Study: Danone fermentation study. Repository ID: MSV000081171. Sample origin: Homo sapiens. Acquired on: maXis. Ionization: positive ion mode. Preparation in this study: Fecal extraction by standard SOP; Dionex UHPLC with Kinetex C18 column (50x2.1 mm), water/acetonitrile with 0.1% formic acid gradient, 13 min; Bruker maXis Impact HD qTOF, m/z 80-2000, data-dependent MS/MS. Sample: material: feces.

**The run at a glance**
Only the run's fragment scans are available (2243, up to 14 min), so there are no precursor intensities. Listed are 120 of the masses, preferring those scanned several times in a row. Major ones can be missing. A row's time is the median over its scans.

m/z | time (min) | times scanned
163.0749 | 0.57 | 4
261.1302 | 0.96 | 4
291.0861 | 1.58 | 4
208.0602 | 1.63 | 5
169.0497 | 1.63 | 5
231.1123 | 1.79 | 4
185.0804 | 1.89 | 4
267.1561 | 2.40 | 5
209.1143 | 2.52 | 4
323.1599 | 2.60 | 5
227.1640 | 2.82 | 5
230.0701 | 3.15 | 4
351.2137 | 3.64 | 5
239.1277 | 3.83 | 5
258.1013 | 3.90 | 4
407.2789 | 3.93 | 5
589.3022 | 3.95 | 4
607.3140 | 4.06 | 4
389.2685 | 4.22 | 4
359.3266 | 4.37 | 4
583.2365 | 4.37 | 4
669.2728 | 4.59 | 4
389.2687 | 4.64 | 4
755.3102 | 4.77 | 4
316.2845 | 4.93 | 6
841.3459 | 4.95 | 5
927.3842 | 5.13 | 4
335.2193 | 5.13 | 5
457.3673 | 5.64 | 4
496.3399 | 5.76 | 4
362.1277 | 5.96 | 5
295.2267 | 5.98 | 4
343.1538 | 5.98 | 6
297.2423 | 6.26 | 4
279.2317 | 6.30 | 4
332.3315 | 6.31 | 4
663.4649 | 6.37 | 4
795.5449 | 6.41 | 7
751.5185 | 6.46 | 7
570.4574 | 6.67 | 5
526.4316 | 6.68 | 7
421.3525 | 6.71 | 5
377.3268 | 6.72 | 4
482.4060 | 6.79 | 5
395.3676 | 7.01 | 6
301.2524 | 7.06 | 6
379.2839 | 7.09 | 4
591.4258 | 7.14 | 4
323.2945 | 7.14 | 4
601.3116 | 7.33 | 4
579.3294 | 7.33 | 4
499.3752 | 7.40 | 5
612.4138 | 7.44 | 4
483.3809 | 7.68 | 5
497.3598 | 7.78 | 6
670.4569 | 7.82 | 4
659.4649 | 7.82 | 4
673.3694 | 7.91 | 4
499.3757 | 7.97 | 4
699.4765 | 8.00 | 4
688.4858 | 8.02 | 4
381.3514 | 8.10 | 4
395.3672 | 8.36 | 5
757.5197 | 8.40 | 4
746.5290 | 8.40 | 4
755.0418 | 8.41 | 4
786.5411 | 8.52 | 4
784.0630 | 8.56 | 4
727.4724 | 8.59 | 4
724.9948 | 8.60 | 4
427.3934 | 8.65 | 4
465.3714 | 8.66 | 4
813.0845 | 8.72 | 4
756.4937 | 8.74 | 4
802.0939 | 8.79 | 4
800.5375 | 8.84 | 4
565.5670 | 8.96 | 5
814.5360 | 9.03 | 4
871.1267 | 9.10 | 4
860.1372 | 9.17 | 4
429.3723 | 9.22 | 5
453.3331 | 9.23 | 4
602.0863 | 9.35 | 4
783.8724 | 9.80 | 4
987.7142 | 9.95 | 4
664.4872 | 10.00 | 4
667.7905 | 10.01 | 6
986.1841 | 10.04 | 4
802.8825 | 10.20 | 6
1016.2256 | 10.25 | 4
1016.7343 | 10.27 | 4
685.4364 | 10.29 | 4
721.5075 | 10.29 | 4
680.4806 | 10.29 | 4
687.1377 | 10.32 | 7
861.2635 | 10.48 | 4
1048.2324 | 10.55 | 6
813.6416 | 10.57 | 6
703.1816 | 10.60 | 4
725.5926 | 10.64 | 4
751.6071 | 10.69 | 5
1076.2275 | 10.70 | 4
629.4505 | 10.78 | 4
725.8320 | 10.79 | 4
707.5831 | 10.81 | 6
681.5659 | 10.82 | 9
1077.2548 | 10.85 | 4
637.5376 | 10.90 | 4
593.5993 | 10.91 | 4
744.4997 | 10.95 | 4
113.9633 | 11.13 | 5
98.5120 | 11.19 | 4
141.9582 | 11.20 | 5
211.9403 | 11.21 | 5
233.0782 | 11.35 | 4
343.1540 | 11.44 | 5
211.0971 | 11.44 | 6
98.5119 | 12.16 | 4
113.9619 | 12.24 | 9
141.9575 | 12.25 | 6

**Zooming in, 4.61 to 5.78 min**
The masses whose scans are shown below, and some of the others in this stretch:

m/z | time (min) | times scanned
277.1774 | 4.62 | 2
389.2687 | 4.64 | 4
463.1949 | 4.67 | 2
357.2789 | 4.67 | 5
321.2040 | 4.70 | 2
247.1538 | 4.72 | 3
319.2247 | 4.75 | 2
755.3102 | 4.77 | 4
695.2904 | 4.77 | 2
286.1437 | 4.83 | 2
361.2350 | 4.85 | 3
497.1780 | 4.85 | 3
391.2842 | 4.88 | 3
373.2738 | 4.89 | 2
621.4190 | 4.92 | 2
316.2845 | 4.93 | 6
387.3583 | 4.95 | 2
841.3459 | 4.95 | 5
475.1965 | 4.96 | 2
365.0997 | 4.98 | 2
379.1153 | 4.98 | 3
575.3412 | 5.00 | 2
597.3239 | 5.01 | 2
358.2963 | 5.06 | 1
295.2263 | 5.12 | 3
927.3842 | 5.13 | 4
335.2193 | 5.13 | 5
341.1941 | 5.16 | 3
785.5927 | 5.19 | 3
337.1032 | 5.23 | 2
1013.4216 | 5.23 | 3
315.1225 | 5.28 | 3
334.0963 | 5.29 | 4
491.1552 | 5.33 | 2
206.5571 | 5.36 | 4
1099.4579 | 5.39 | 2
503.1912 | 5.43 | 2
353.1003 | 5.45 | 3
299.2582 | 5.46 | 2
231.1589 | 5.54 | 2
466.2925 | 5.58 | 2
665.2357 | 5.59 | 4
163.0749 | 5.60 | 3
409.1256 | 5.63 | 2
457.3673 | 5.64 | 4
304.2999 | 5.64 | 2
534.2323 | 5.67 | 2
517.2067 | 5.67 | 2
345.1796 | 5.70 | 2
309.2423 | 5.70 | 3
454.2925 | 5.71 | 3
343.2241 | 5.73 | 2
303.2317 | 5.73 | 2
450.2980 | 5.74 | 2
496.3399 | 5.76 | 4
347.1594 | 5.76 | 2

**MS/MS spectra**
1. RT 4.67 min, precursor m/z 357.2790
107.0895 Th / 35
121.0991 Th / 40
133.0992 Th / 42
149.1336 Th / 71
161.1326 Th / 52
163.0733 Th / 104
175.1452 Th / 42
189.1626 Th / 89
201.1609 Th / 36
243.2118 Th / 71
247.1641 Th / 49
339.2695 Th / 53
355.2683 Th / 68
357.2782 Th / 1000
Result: Ion formula C24H37O2+; adduct and structure open.

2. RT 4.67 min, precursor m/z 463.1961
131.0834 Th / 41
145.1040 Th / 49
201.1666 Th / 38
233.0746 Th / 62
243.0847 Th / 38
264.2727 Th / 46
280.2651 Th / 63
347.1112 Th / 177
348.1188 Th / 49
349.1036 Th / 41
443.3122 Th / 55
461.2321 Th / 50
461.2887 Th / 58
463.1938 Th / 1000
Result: Best ion formula, uncertain: C24H31O9+.

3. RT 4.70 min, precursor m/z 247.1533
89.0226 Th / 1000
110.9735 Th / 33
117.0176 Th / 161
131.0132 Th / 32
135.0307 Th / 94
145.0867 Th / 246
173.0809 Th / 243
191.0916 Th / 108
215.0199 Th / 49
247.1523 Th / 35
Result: Ion C12H23O5+, likely [M+H]+ of C12H22O5; structure open. A better scan would help confirm this. Estimated probability 0.87.
Assigned peaks:
- m/z 89.0226 C3H5O3+
- m/z 117.0176 C4H5O4+
- m/z 145.0867 C7H13O3+
- m/z 173.0809 C8H13O4+
- m/z 191.0916 C8H15O5+
- m/z 247.1523 C12H23O5+ precursor
Chance of each structure for C12H22O5 [M+H]+:
- dibutyl (s)-malate, CCCCOC(=O)CC(O)C(=O)OCCCC, p=0.15
- butyl 2-(2-butoxy-2-oxoethoxy)acetate, CCCCOC(=O)COCC(=O)OCCCC, p=0.05
- other, p=0.80

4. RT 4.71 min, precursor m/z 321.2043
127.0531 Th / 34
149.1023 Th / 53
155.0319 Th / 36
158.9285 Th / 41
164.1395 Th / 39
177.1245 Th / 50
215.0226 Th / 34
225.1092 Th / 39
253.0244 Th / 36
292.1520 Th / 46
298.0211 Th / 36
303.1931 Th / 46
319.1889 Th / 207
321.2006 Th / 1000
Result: Neutral losses: H2O to 303.1931. Fragments with one fitting formula: 164.1395 C6H18N3O2+. No confident formula. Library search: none.

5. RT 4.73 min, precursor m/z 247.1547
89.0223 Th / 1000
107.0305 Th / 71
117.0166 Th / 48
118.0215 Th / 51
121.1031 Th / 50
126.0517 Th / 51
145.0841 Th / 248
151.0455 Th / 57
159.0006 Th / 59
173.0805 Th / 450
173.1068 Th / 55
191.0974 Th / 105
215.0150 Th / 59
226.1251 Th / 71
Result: Best ion formula, uncertain: C12H23O5+. A better scan would help confirm this. Estimated probability 0.69.
Assigned peaks:
- m/z 89.0223 C3H5O3+
- m/z 173.0805 C8H13O4+
Chance of each structure for C12H22O5 [M+H]+:
- butyl 2-(2-butoxy-2-oxoethoxy)acetate, CCCCOC(=O)COCC(=O)OCCCC, p=0.21
- dibutyl (s)-malate, CCCCOC(=O)CC(O)C(=O)OCCCC, p=0.06
- other, p=0.73

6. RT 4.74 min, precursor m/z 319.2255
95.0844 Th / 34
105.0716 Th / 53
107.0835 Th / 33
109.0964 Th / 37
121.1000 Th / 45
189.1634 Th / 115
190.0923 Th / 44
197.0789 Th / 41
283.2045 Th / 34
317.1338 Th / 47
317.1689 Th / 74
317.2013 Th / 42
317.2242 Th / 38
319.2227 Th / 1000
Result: Neutral losses: 2 H2O to 283.2045. No confident formula. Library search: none.

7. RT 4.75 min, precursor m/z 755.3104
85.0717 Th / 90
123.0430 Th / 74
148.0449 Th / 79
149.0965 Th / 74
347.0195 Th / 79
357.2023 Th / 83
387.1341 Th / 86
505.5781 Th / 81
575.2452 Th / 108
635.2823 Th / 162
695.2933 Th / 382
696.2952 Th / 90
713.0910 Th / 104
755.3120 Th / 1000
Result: Best ion formula, uncertain: C34H52NaO17+.

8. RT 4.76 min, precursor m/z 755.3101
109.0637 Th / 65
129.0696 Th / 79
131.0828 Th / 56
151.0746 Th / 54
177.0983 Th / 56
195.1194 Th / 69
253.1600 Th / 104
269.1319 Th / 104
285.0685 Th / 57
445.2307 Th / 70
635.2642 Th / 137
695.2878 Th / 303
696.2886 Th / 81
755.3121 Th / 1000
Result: Ion formula C34H52NaO17+; adduct and structure open. A better scan would help confirm this. Estimated probability 0.90.
Assigned peaks:
- m/z 109.0637 C7H9O+
- m/z 129.0696 C10H9+
- m/z 151.0746 C9H11O2+
- m/z 269.1319 C21H17+
- m/z 695.2878 C32H48NaO15+
- m/z 755.3121 C34H52NaO17+ precursor

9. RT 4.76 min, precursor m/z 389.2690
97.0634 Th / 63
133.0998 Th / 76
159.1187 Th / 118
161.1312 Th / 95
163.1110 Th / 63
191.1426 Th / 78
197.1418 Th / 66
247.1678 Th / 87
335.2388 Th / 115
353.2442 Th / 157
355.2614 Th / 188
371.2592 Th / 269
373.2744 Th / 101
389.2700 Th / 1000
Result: Ion formula C24H37O4+; adduct and structure open.

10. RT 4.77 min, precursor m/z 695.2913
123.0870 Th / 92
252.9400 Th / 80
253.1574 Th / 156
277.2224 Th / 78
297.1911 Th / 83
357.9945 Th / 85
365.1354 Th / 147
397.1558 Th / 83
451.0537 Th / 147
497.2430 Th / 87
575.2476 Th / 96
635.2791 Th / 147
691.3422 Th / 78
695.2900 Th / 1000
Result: Best ion formula, uncertain: C32H48NaO15+. A better scan would help confirm this.

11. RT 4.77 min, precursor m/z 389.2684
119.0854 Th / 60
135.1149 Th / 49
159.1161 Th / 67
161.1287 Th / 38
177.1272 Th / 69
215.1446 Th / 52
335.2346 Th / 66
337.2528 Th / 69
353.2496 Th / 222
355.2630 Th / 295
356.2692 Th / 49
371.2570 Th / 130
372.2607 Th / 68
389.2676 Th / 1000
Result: Ion C24H37O4+, likely [M+H]+ of C24H36O4; structure open.

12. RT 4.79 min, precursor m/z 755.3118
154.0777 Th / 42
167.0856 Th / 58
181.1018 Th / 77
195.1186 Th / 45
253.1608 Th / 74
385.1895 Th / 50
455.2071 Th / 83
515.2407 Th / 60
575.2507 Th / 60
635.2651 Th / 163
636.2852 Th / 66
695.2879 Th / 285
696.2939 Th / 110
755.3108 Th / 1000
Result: Best ion formula, uncertain: C34H52NaO17+. A better scan would help confirm this.

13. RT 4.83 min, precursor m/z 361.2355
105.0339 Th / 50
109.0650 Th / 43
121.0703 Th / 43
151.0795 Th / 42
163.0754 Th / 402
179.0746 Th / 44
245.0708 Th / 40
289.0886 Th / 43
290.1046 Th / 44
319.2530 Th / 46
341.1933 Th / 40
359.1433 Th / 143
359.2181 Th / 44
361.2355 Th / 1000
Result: Best ion formula, uncertain: C20H34NaO4+. A better scan would help confirm this.

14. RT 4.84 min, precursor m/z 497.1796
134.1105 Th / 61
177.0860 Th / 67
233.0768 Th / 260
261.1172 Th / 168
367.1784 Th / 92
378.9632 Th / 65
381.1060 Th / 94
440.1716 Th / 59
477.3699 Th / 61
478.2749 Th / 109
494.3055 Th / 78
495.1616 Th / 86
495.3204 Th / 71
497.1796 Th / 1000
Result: Best ion formula, uncertain: C25H30NaO9+. A better scan would help confirm this.

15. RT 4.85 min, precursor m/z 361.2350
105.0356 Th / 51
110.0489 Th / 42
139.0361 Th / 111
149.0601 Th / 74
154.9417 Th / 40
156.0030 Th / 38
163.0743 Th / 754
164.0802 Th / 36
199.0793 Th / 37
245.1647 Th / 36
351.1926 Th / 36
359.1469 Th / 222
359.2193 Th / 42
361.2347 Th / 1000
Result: Best ion formula, uncertain: C20H34NaO4+. Estimated probability 0.57.
Assigned peaks:
- m/z 139.0361 C5H8NaO3+
- m/z 149.0601 C9H9O2+
- m/z 163.0743 C10H11O2+
- m/z 361.2347 C20H34NaO4+ precursor

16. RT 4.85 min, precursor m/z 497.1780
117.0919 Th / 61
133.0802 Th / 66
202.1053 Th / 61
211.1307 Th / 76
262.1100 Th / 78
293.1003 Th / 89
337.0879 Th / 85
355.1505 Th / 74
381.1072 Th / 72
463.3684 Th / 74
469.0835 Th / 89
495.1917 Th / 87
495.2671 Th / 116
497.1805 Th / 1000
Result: Best ion formula, uncertain: C25H30NaO9+. A better scan would help confirm this.

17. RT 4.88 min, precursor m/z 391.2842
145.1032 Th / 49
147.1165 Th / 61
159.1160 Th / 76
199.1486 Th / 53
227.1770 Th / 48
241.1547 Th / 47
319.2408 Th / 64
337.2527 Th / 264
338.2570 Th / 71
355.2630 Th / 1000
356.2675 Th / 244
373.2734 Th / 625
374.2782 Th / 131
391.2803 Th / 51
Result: Likely cholic acid, CC(CCC(=O)O)C1CCC2C3C(O)CC4CC(O)CCC4(C)C3CC(O)C12C or a close isomer (C24H40O5, [M+H-H2O]+). Estimated probability 0.75. Class: Steroids and steroid derivatives.
Assigned peaks:
- m/z 147.1165 C11H15+
- m/z 159.1160 C12H15+
- m/z 199.1486 C15H19+
- m/z 319.2408 C24H31+
- m/z 337.2527 C24H33O+
- m/z 355.2630 C24H35O2+
- m/z 373.2734 C24H37O3+
- m/z 391.2803 C24H39O4+ precursor
Chance of each structure:
- cholic acid, CC(CCC(=O)O)C1CCC2C3C(O)CC4CC(O)CCC4(C)C3CC(O)C12C as [M+H-H2O]+, p=0.36
- CC(CCC(=O)O)C1CCC2C3CCC4CC(O)CCC4(C)C34OC4CC12C as [M+H]+, p=0.04
- 3beta-Hydroxy-11-oxo-5beta-cholan-24-oic Acid, CC(CCC(=O)O)C1CCC2C3CCC4CC(O)CCC4(C)C3C(=O)CC12C as [M+H]+, p=0.04
- CC(CCC(=O)O)C1CCC2C3C(O)CC4CC(O)CCC4(C)C3C(O)CC12C as [M+H-H2O]+, p=0.04
- 3alpha,12alpha,15alpha-Trihydroxy-5beta-cholan-24-oic Acid, CC(CCC(=O)O)C1CC(O)C2C3CCC4CC(O)CCC4(C)C3CC(O)C12C as [M+H-H2O]+, p=0.04
- other, p=0.48

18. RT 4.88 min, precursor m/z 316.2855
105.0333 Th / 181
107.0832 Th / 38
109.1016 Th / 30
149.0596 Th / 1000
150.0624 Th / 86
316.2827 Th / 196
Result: Best ion formula, uncertain: C18H38NO3+. A better scan would help confirm this.

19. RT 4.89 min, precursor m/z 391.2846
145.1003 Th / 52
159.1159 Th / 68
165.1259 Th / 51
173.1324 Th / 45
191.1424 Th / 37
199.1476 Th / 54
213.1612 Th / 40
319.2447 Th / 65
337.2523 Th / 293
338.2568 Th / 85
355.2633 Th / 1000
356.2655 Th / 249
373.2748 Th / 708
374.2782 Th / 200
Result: [M+H]+ of C24H38O4; best candidate, uncertain: 12-Ketolithocholic acid, CC(CCC(=O)O)C1CCC2C3CCC4CC(O)CCC4(C)C3CC(=O)C12C. Estimated probability 0.57.
Assigned peaks:
- m/z 145.1003 C11H13+
- m/z 159.1159 C12H15+
- m/z 173.1324 C13H17+
- m/z 199.1476 C15H19+
- m/z 337.2523 C24H33O+
- m/z 355.2633 C24H35O2+
Chance of each structure for C24H38O4 [M+H]+:
- 12-Ketolithocholic acid, CC(CCC(=O)O)C1CCC2C3CCC4CC(O)CCC4(C)C3CC(=O)C12C, p=0.57
- CC(CCC(=O)O)C1CCC2C3CCC4CCCCC4(C)C3C(=O)C(O)C12C, p=0.07
- 3beta-Hydroxy-11-oxo-5beta-cholan-24-oic Acid, CC(CCC(=O)O)C1CCC2C3CCC4CC(O)CCC4(C)C3C(=O)CC12C, p=0.04
- 3a,7k-chenodeoxy-cholic-acid, CC(CCC(=O)O)C1CCC2C3C(=O)CC4CC(O)CCC4(C)C3CCC12C, p=0.04
- 7beta-Hydroxy-12-oxo-5beta-cholan-24-oic Acid, CC(CCC(=O)O)C1CCC2C3C(O)CC4CCCCC4(C)C3CC(=O)C12C, p=0.04
- other, p=0.24

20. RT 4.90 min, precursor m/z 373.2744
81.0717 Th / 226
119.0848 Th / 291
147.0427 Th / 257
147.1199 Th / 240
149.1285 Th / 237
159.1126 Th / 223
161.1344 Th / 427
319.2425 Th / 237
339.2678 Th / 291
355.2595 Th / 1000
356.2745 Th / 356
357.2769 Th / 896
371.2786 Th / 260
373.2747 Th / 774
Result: Ion formula C24H37O3+; adduct and structure open.

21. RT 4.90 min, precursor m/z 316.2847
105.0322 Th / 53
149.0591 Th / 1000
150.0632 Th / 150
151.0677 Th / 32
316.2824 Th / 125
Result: Best ion formula, uncertain: C18H38NO3+. A better scan would help confirm this.

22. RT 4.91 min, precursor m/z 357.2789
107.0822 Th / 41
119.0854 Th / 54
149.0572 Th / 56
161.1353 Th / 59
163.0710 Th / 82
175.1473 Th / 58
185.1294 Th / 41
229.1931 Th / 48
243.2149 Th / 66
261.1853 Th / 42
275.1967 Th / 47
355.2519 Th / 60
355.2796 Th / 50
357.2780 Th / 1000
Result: Ion formula C24H37O2+; adduct and structure open. A better scan would help confirm this.

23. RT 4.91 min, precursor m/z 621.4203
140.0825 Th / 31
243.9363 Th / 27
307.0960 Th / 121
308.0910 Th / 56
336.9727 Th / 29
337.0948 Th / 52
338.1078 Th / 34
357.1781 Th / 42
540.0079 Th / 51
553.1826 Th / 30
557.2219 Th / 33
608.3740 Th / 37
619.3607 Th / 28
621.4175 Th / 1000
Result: Best ion formula, uncertain: C30H62NaO11+. This ion alone may not settle the call.

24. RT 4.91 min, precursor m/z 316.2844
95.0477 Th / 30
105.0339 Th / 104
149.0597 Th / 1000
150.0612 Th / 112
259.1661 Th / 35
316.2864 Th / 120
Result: Best ion formula, uncertain: C18H38NO3+. A better scan would help confirm this.

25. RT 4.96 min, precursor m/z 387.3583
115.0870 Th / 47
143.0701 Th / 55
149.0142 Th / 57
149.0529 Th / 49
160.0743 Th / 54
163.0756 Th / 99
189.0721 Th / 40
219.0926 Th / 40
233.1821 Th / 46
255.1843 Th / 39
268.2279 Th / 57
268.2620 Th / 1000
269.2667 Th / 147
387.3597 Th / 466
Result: Best ion formula, uncertain: C22H47N2O3+. A better scan would help confirm this.

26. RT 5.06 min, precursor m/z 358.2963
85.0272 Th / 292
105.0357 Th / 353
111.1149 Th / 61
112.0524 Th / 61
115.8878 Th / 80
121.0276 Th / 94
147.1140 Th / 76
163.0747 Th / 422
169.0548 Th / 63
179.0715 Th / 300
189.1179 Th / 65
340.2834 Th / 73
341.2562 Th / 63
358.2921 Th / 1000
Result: No confident formula. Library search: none.

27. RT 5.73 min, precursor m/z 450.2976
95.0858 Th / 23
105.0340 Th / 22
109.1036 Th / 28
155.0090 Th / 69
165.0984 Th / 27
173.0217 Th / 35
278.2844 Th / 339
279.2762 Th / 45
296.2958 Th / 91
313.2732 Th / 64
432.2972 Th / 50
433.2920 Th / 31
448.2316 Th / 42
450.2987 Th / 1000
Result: Best ion formula, uncertain: C22H45NO6P+. Estimated probability 0.83. Class: Glycerophospholipids.
Assigned peaks:
- m/z 95.0858 C7H11+
- m/z 105.0340 C7H5O+
- m/z 173.0217 C3H10O6P+
- m/z 278.2844 C19H36N+
- m/z 313.2732 C19H37O3+
- m/z 450.2987 C22H45NO6P+ precursor

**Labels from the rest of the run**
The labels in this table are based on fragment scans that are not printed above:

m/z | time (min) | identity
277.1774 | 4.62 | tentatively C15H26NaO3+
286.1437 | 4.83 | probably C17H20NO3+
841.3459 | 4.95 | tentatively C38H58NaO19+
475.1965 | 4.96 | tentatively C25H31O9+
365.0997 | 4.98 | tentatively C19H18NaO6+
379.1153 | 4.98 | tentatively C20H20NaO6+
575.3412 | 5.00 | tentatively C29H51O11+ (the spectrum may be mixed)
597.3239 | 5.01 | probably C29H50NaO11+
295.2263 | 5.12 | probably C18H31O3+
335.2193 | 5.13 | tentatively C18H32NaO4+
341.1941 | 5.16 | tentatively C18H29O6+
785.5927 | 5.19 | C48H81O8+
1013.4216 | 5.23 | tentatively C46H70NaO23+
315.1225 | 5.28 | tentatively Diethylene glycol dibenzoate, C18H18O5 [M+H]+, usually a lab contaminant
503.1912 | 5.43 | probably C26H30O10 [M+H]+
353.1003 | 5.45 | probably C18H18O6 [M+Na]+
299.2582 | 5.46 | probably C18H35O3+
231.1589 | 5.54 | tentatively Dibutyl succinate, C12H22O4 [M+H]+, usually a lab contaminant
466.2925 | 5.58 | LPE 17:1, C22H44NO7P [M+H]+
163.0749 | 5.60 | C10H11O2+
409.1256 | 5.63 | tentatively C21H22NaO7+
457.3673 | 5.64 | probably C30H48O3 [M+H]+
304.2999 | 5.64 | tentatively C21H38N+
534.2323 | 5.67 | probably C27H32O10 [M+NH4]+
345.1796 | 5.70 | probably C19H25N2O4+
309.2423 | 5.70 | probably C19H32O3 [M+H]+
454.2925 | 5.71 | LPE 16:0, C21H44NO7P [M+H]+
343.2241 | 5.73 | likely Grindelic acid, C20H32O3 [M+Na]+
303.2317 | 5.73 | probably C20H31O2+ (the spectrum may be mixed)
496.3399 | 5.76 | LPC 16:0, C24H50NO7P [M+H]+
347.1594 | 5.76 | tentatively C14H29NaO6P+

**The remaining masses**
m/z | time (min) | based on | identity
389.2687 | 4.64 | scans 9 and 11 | probably C24H36O4 [M+H]+
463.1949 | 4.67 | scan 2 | tentatively C24H31O9+
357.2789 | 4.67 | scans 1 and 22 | probably C24H37O2+
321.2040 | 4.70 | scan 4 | unknown
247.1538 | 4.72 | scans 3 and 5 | probably C12H22O5 [M+H]+
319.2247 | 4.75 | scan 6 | unknown
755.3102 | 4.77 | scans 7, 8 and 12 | tentatively C34H52NaO17+
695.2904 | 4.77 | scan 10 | tentatively C32H48NaO15+
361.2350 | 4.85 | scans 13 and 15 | tentatively C20H34NaO4+
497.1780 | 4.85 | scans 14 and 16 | tentatively C25H30NaO9+
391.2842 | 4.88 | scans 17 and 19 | likely cholic acid or an isomer, C24H40O5 [M+H-H2O]+
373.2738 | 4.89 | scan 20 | probably C24H37O3+
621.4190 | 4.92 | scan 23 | tentatively C30H62NaO11+
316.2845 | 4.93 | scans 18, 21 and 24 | tentatively C18H38NO3+
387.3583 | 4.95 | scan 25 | tentatively C22H47N2O3+
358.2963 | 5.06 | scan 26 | unknown
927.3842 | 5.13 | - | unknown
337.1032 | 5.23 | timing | probably [M+Na]+ of the molecule that gives 315.1225 (tentatively Diethylene glycol dibenzoate), usually a lab contaminant
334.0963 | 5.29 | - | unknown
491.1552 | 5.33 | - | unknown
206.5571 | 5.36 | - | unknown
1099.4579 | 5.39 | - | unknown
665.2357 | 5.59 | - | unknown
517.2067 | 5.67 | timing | probably [M+H]+ of the molecule that gives 534.2323 (C27H32O10)
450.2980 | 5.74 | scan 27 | tentatively C22H45NO6P+

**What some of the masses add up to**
- At 5.28 min, 2 masses probably come from one molecule, tentatively Diethylene glycol dibenzoate (C18H18O5), usually a lab contaminant: 315.1225 [M+H]+ and 337.1032 [M+Na]+.
- At 5.67 min, 2 masses probably come from one molecule, C27H32O10: 534.2323 [M+NH4]+ and 517.2067 [M+H]+.